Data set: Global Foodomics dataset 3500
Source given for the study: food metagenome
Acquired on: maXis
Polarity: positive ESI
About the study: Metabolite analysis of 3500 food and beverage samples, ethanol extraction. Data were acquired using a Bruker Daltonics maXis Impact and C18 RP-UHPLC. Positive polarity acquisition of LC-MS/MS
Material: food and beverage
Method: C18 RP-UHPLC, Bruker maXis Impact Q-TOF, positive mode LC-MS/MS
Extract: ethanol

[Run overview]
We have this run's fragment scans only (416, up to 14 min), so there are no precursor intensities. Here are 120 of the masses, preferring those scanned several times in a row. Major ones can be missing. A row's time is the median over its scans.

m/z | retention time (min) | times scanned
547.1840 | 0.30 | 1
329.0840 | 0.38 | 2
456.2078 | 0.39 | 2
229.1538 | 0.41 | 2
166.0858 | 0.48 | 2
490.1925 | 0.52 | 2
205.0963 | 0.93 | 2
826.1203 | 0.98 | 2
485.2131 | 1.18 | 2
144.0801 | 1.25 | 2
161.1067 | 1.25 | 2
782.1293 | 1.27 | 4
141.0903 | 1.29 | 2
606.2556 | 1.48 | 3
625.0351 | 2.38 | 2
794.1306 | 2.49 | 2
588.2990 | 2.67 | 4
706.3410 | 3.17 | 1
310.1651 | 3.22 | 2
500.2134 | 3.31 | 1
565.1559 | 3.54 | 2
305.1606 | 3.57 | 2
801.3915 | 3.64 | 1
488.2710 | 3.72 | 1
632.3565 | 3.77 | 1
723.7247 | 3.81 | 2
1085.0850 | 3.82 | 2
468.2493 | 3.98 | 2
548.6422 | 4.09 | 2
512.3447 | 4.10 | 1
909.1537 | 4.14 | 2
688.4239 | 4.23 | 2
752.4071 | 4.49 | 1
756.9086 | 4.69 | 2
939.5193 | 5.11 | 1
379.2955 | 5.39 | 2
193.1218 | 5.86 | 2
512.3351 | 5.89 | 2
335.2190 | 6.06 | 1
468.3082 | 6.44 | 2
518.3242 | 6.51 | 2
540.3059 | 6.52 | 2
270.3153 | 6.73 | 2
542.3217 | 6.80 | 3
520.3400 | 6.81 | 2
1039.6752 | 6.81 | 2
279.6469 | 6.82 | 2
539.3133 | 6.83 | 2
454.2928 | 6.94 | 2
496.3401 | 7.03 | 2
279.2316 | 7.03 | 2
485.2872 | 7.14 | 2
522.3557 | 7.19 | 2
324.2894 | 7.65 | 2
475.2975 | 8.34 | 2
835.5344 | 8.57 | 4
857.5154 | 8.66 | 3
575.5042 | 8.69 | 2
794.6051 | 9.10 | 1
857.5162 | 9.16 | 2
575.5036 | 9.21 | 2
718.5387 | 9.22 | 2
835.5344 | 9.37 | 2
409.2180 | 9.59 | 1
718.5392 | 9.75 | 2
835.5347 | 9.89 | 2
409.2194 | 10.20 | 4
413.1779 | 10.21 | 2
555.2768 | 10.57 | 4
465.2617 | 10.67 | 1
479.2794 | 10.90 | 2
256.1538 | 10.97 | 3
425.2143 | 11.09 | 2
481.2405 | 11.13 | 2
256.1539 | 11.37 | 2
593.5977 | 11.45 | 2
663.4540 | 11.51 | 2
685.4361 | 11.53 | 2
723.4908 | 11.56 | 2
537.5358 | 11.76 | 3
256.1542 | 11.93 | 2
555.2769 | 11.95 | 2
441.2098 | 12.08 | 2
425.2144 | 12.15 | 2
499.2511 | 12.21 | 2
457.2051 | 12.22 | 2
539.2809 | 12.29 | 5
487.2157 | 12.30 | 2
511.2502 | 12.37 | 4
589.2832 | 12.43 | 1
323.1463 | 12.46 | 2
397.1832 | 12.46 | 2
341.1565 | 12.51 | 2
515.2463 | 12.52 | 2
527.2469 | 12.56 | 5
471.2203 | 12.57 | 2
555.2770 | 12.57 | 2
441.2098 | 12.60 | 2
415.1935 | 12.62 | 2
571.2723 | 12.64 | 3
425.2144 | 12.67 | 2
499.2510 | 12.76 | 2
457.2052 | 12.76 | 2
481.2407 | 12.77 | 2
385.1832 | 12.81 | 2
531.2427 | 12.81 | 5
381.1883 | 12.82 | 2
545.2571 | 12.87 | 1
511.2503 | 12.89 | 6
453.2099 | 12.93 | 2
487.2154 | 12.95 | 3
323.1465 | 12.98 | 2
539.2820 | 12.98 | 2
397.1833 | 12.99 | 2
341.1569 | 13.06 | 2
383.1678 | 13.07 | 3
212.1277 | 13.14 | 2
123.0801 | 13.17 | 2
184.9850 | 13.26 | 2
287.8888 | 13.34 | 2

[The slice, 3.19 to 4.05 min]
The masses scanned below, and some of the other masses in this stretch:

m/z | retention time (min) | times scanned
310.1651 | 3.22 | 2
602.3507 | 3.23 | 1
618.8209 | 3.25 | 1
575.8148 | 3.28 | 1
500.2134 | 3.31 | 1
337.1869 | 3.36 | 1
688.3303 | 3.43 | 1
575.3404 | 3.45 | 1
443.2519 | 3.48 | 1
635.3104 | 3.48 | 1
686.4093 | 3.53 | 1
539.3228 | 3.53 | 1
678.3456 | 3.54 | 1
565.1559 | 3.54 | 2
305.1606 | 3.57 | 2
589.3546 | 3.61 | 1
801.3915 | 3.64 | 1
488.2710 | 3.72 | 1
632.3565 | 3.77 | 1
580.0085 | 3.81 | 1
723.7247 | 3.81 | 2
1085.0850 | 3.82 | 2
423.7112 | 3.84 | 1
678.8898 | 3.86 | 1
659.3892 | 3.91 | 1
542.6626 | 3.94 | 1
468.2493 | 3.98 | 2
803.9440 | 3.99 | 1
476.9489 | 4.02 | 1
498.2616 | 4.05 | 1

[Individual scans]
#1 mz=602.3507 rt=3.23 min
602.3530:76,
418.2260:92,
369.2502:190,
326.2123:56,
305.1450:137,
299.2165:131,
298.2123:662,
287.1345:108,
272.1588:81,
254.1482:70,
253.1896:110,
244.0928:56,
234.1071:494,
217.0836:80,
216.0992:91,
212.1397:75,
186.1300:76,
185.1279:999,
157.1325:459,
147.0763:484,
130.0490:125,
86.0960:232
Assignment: Fragments with one fitting formula: 130.0490 C5H8NO3+, 86.0960 C5H12N+. No confident formula. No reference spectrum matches.

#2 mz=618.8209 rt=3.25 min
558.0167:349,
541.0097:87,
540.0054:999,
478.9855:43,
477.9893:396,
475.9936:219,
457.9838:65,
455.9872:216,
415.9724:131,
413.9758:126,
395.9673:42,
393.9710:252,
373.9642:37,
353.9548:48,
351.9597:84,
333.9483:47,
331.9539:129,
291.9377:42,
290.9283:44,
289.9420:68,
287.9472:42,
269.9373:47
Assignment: Likely inorganic or metal-containing ion. Confidence 0.80.

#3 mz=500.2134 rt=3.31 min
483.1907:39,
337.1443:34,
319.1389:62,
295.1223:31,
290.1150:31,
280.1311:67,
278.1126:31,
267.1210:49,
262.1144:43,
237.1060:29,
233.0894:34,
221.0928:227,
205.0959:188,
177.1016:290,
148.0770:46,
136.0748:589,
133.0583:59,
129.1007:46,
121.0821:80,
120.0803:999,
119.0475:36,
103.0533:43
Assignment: Historphin, C24H29N5O7, [M+H]+, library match (level 2). SMILES NC(Cc1ccc(O)cc1)C(=O)NCC(=O)NC(Cc1ccccc1)C(=O)NCC(=O)NCC(=O)O.
Annotated peaks: 103.0533: C8H7+ | 120.0803: C8H10N+ phenylalanine immonium | 136.0748: C8H10NO+ tyrosine immonium | 177.1016: C10H13N2O+ | 205.0959: C11H13N2O2+ | 221.0928: C11H13N2O3+ from *C(=O)CNC(=O)C(N)Cc1ccc(O)cc1 | 262.1144: C8H16N5O5+ | 280.1311: C18H18NO2+ | 319.1389: C15H19N4O4+ (loss of C9H11NO3)

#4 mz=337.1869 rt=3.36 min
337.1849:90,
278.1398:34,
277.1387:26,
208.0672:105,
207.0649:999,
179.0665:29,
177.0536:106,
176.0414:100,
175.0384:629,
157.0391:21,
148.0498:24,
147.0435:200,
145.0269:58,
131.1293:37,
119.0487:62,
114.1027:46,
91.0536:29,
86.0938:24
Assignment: Tentatively Sinapoylagmatine, COc1cc(C=CC(=O)NCCCCN=C(N)N)cc(OC)c1O (C16H24N4O4, [M+H]+). Confidence 0.66.
Annotated peaks: 114.1027: C5H12N3+ | 119.0487: C8H7O+ | 147.0435: C9H7O2+ (loss of C7H18N4O2) | 175.0384: C10H7O3+ (loss of C6H18N4O) | 177.0536: C10H9O3+ (loss of C6H16N4O) | 207.0649: C11H11O4+ (loss of C5H14N4) | 337.1849: C16H25N4O4+ (precursor)
Possible structures for C16H24N4O4 [M+H]+ (probability): Sinapoylagmatine, COc1cc(C=CC(=O)NCCCCN=C(N)N)cc(OC)c1O: 0.66 | something else: 0.34

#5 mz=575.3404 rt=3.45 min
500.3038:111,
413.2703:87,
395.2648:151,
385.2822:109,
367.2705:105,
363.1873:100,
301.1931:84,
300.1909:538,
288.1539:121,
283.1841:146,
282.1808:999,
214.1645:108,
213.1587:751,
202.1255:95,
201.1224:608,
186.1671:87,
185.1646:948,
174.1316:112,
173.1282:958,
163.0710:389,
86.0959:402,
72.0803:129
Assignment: Ion C25H47N6O9+, likely [M+H]+ of C25H46N6O9; structure open. Confidence 0.99.
Annotated peaks: 72.0803: C4H10N+ | 86.0959: C5H12N+ | 173.1282: C8H17N2O2+ | 185.1646: C10H21N2O+ | 201.1224: C9H17N2O3+ | 213.1587: C11H21N2O2+ | 282.1808: C14H24N3O3+ | 288.1539: C12H22N3O5+ | 300.1909: C14H26N3O4+ | 363.1873: C14H27N4O7+ | 500.3038: C23H42N5O7+ (loss of C2H5NO2)

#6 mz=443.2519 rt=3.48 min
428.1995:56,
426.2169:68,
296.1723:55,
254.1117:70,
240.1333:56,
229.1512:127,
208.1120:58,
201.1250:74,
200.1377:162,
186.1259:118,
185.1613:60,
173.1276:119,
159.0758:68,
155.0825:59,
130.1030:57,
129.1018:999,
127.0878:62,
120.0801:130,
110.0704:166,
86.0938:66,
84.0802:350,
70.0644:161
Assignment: Ion C20H35N4O7+, likely [M+H]+ of C20H34N4O7; structure open. A better scan would help confirm this. Confidence 0.75.
Annotated peaks: 70.0644: C4H8N+ | 84.0802: C5H10N+ | 110.0704: C5H8N3+ | 120.0801: C8H10N+ | 129.1018: C6H13N2O+ | 159.0758: C6H11N2O3+ | 173.1276: C8H17N2O2+ | 186.1259: C13H16N+ | 200.1377: C9H18N3O2+ | 208.1120: C15H14N+ | 240.1333: C11H18N3O3+ | 254.1117: C11H16N3O4+ (loss of C9H19NO3)

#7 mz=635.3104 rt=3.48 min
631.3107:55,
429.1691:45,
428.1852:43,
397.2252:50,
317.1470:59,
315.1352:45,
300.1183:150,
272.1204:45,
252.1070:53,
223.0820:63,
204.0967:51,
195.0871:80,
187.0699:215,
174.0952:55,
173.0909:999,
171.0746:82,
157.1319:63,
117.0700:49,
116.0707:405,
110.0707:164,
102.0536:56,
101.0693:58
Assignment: Fragments with one fitting formula: 173.0909 C7H13N2O3+, 116.0707 C5H10NO2+, 102.0536 C4H8NO2+. No confident formula. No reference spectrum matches.

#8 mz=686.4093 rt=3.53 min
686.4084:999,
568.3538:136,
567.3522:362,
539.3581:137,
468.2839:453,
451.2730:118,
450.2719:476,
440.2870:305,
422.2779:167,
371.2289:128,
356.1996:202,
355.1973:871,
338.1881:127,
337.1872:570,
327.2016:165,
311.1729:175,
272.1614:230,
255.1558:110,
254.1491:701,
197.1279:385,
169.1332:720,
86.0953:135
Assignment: Fragments with one fitting formula: 86.0953 C5H12N+. No confident formula. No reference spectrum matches.

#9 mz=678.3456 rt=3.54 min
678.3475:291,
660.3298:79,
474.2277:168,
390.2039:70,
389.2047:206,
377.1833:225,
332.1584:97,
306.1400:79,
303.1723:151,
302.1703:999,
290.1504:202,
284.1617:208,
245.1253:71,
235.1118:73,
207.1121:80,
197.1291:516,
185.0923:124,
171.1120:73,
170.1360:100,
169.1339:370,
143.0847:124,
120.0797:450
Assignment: Ion C31H48N7O10+, likely [M+H]+ of C31H47N7O10; structure open. Confidence 0.94.
Annotated peaks: 120.0797: C8H10N+ | 143.0847: C11H11+ | 169.1339: C9H17N2O+ | 171.1120: C8H15N2O2+ | 185.0923: C8H13N2O3+ | 207.1121: C11H15N2O2+ | 235.1118: C17H15O+ | 306.1400: C10H20N5O6+ | 377.1833: C23H25N2O3+ | 389.2047: C21H29N2O5+ | 390.2039: C25H28NO3+ | 660.3298: C31H46N7O9+ (loss of H2O) | 678.3475: C31H48N7O10+ (precursor)

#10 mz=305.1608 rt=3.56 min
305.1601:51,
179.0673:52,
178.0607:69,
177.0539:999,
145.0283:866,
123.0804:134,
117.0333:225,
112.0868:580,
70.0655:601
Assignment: Ion C15H21N4O3+, likely [M+H]+ of C15H20N4O3; structure open. Confidence 0.79.
Annotated peaks: 70.0655: C4H8N+ | 112.0868: C5H10N3+ (loss of C10H11NO3) | 117.0333: C8H5O+ (loss of C7H16N4O2) | 123.0804: C8H11O+ (loss of C7H10N4O2) | 145.0283: C9H5O2+ (loss of C6H16N4O) | 177.0539: C10H9O3+ (loss of C5H12N4) | 178.0607: C8H8N3O2+ (loss of C7H13NO) | 305.1601: C15H21N4O3+ (precursor)
Possible structures for C15H20N4O3 [M+H]+ (probability): COc1cc(C=CC(=O)NC2CCCN2C(=N)N)ccc1O (in silico): 0.17 | COc1ccc(C=CC(=O)NC2CCCN2C(=N)N)cc1O: 0.06 | something else: 0.77

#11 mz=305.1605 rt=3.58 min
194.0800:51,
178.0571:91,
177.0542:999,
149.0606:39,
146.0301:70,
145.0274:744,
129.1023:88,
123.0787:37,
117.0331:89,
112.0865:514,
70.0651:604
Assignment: Ion C15H21N4O3+, likely [M+H]+ of C15H20N4O3; structure open. Confidence 0.80.
Annotated peaks: 70.0651: C4H8N+ | 112.0865: C5H10N3+ (loss of C10H11NO3) | 117.0331: C8H5O+ (loss of C7H16N4O2) | 129.1023: C6H13N2O+ (loss of C9H8N2O2) | 145.0274: C9H5O2+ (loss of C6H16N4O) | 177.0542: C10H9O3+ (loss of C5H12N4) | 194.0800: C10H12NO3+ (loss of C5H9N3)
Possible structures for C15H20N4O3 [M+H]+ (probability): COc1cc(C=CC(=O)NC2CCCN2C(=N)N)ccc1O (in silico): 0.17 | COc1ccc(C=CC(=O)NC2CCCN2C(=N)N)cc1O: 0.06 | something else: 0.77

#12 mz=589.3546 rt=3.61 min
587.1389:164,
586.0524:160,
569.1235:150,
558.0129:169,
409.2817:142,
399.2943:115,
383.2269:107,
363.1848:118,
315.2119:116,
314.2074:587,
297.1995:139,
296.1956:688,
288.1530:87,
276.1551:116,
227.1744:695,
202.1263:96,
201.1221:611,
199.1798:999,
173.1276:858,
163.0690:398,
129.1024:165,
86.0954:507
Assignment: Best ion formula, uncertain: C26H49N6O9+. Confidence 0.53.
Annotated peaks: 86.0954: C5H12N+ | 129.1024: C6H13N2O+ | 173.1276: C8H17N2O2+ | 199.1798: C11H23N2O+ | 201.1221: C9H17N2O3+ | 227.1744: C12H23N2O2+ | 276.1551: C11H22N3O5+ | 296.1956: C15H26N3O3+ | 314.2074: C15H28N3O4+ | 363.1848: C14H27N4O7+ | 399.2943: C20H39N4O4+ (loss of C6H10N2O5)
Possible structures for C26H48N6O9 [M+H]+ (probability): CCC(C)C(NC(=O)C(N)C(C)O)C(=O)NC(CC(C)C)C(=O)NC(CC(=O)O)C(=O)NC(CCCCN)C(=O)O: 0.04 | CCC(C)C(NC(=O)C(NC(=O)C(N)C(C)O)C(C)C)C(=O)NC(C(=O)NC(C(=O)NCC(=O)O)C(C)O)C(C)C (in silico): 0.04 | CCC(C)C(NC(=O)C(CO)NC(=O)C(CC(C)C)NC(=O)C(N)CCCCN)C(=O)NC(CCC(=O)O)C(=O)O: 0.03 | something else: 0.89

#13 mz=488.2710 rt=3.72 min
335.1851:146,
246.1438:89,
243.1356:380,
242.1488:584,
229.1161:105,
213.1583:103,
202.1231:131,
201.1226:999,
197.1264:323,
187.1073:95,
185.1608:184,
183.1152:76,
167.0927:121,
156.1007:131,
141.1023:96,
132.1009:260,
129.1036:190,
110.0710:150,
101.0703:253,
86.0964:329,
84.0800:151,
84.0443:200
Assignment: Ion C21H38N5O8+, likely [M+H]+ of C21H37N5O8; structure open. Confidence 0.88.
Annotated peaks: 84.0443: C4H6NO+ | 84.0800: C5H10N+ | 86.0964: C5H12N+ | 101.0703: C4H9N2O+ | 110.0710: C5H8N3+ | 132.1009: C6H14NO2+ | 141.1023: C7H13N2O+ | 156.1007: C8H14NO2+ | 167.0927: C7H11N4O+ | 183.1152: C14H15+ | 187.1073: C8H15N2O3+ | 201.1226: C9H17N2O3+ | 213.1583: C11H21N2O2+ | 242.1488: C11H20N3O3+ | 246.1438: C10H20N3O4+

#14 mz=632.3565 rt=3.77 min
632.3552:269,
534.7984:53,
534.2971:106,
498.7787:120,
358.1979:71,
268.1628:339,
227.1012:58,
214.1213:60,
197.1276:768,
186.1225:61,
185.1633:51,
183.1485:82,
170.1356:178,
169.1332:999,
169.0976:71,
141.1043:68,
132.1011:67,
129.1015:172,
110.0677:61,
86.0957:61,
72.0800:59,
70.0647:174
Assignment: Fragments with one fitting formula: 86.0957 C5H12N+, 72.0800 C4H10N+, 70.0647 C4H8N+. No confident formula. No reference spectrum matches.

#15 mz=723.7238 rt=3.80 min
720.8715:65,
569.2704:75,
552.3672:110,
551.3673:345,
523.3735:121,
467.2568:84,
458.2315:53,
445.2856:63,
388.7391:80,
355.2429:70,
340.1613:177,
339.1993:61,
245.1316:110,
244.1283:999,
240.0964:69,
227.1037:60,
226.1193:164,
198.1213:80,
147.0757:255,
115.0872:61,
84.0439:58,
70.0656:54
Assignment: Fragments with one fitting formula: 147.0757 C5H11N2O3+, 115.0872 C5H11N2O+, 84.0439 C4H6NO+, 70.0656 C4H8N+. No confident formula. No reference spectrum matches.

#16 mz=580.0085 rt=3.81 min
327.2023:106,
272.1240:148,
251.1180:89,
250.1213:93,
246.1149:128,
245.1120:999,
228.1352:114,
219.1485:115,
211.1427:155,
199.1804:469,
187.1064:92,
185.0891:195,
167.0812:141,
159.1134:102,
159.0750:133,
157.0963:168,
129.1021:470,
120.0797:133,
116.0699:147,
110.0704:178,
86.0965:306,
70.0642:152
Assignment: Fragments with one fitting formula: 129.1021 C6H13N2O+, 120.0797 C8H10N+, 116.0699 C5H10NO2+, 110.0704 C5H8N3+, 86.0965 C5H12N+, 70.0642 C4H8N+. No confident formula. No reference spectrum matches.

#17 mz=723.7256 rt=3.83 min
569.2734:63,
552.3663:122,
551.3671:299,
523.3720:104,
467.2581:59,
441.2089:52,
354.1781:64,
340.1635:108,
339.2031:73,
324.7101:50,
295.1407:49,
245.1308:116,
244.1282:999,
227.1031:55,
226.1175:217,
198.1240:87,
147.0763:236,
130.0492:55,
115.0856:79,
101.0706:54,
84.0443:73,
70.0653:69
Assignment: Fragments with one fitting formula: 130.0492 C5H8NO3+, 115.0856 C5H11N2O+, 101.0706 C4H9N2O+, 84.0443 C4H6NO+, 70.0653 C4H8N+. No confident formula. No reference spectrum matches.

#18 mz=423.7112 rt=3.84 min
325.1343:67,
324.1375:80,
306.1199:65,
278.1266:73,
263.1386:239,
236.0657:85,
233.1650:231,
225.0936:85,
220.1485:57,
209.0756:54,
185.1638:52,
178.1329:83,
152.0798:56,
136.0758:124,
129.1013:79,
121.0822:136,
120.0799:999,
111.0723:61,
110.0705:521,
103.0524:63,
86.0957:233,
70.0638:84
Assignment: Fragments with one fitting formula: 136.0758 C8H10NO+, 120.0799 C8H10N+, 86.0957 C5H12N+, 70.0638 C4H8N+. No confident formula. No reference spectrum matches.

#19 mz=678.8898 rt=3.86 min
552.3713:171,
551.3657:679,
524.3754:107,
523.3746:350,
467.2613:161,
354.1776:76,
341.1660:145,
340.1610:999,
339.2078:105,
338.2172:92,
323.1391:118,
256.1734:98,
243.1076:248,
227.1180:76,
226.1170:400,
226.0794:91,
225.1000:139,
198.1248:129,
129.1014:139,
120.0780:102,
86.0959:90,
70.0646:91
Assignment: Fragments with one fitting formula: 86.0959 C5H12N+, 70.0646 C4H8N+. No confident formula. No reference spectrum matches.

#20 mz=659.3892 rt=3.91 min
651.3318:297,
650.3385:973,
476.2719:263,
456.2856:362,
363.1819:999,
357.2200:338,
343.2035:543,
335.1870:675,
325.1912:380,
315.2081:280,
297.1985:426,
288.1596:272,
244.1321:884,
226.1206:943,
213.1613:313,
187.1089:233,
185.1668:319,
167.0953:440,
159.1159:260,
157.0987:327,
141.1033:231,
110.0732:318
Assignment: Fragments with one fitting formula: 159.1159 C12H15+. No confident formula. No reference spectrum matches.

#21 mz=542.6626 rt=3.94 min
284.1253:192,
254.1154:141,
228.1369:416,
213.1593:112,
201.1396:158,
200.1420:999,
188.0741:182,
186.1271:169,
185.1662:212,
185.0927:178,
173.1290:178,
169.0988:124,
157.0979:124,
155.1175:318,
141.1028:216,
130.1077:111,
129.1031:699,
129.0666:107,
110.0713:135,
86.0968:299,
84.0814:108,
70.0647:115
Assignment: Fragments with one fitting formula: 141.1028 C7H13N2O+, 86.0968 C5H12N+, 84.0814 C5H10N+, 70.0647 C4H8N+. No confident formula. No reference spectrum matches.

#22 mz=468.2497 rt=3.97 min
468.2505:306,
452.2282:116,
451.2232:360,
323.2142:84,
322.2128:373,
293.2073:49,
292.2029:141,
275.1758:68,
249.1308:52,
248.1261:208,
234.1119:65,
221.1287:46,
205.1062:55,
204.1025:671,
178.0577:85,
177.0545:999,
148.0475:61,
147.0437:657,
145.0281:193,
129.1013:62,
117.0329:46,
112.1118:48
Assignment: Composition C26H34N3O5+; not identified further. Confidence 1.00.
Annotated peaks: 112.1118: C7H14N+ | 117.0329: C8H5O+ | 129.1013: C6H13N2O+ | 145.0281: C9H5O2+ | 147.0437: C9H7O2+ | 177.0545: C10H9O3+ | 204.1025: C12H14NO2+ | 221.1287: C12H17N2O2+ | 234.1119: C13H16NO3+ | 248.1261: C14H18NO3+ | 275.1758: C16H23N2O2+ (loss of C10H11NO3) | 451.2232: C26H31N2O5+ (loss of NH3) | 468.2505: C26H34N3O5+ (precursor)

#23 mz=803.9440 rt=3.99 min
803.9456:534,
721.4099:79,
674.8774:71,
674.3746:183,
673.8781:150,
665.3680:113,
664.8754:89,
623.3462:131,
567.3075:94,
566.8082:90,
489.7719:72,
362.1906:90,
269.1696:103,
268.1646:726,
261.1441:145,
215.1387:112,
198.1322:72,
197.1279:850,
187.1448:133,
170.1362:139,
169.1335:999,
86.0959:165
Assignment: Fragments with one fitting formula: 169.1335 C9H17N2O+, 86.0959 C5H12N+. No confident formula. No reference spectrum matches.

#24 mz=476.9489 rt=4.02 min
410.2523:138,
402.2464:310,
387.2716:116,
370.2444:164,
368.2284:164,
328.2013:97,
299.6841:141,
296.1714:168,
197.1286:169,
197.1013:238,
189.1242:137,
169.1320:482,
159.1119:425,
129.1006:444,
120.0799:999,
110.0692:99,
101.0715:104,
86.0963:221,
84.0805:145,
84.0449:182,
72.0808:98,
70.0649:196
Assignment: Fragments with one fitting formula: 120.0799 C8H10N+, 101.0715 C4H9N2O+, 86.0963 C5H12N+, 84.0805 C5H10N+, 84.0449 C4H6NO+, 72.0808 C4H10N+, 70.0649 C4H8N+. No confident formula. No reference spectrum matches.

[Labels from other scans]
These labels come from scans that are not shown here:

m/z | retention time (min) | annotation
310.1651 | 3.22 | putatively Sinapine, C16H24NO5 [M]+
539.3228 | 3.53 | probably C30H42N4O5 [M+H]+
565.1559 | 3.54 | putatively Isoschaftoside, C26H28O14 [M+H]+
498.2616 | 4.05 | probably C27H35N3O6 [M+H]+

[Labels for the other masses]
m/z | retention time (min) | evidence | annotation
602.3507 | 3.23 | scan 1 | no label
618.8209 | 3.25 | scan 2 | probably an inorganic or metal-containing ion
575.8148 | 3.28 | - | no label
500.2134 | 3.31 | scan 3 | putatively Historphin, C24H29N5O7 [M+H]+
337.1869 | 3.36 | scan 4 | tentatively Sinapoylagmatine, C16H24N4O4 [M+H]+
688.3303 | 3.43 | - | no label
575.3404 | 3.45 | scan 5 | probably C25H46N6O9 [M+H]+
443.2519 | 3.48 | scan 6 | probably C20H34N4O7 [M+H]+
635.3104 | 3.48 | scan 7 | no label
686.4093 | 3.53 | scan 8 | no label
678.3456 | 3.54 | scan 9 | probably C31H47N7O10 [M+H]+
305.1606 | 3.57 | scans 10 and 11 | probably C15H20N4O3 [M+H]+
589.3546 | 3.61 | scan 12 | tentatively C26H49N6O9+
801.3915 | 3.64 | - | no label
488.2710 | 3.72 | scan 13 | probably C21H37N5O8 [M+H]+
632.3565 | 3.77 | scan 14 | no label
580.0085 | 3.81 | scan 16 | no label
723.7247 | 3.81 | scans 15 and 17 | no label
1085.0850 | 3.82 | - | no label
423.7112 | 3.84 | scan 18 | no label
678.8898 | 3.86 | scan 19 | no label
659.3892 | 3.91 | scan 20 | no label
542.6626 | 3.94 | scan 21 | no label
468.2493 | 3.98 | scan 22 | C26H34N3O5+
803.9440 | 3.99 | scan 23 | no label
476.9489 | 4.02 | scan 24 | no label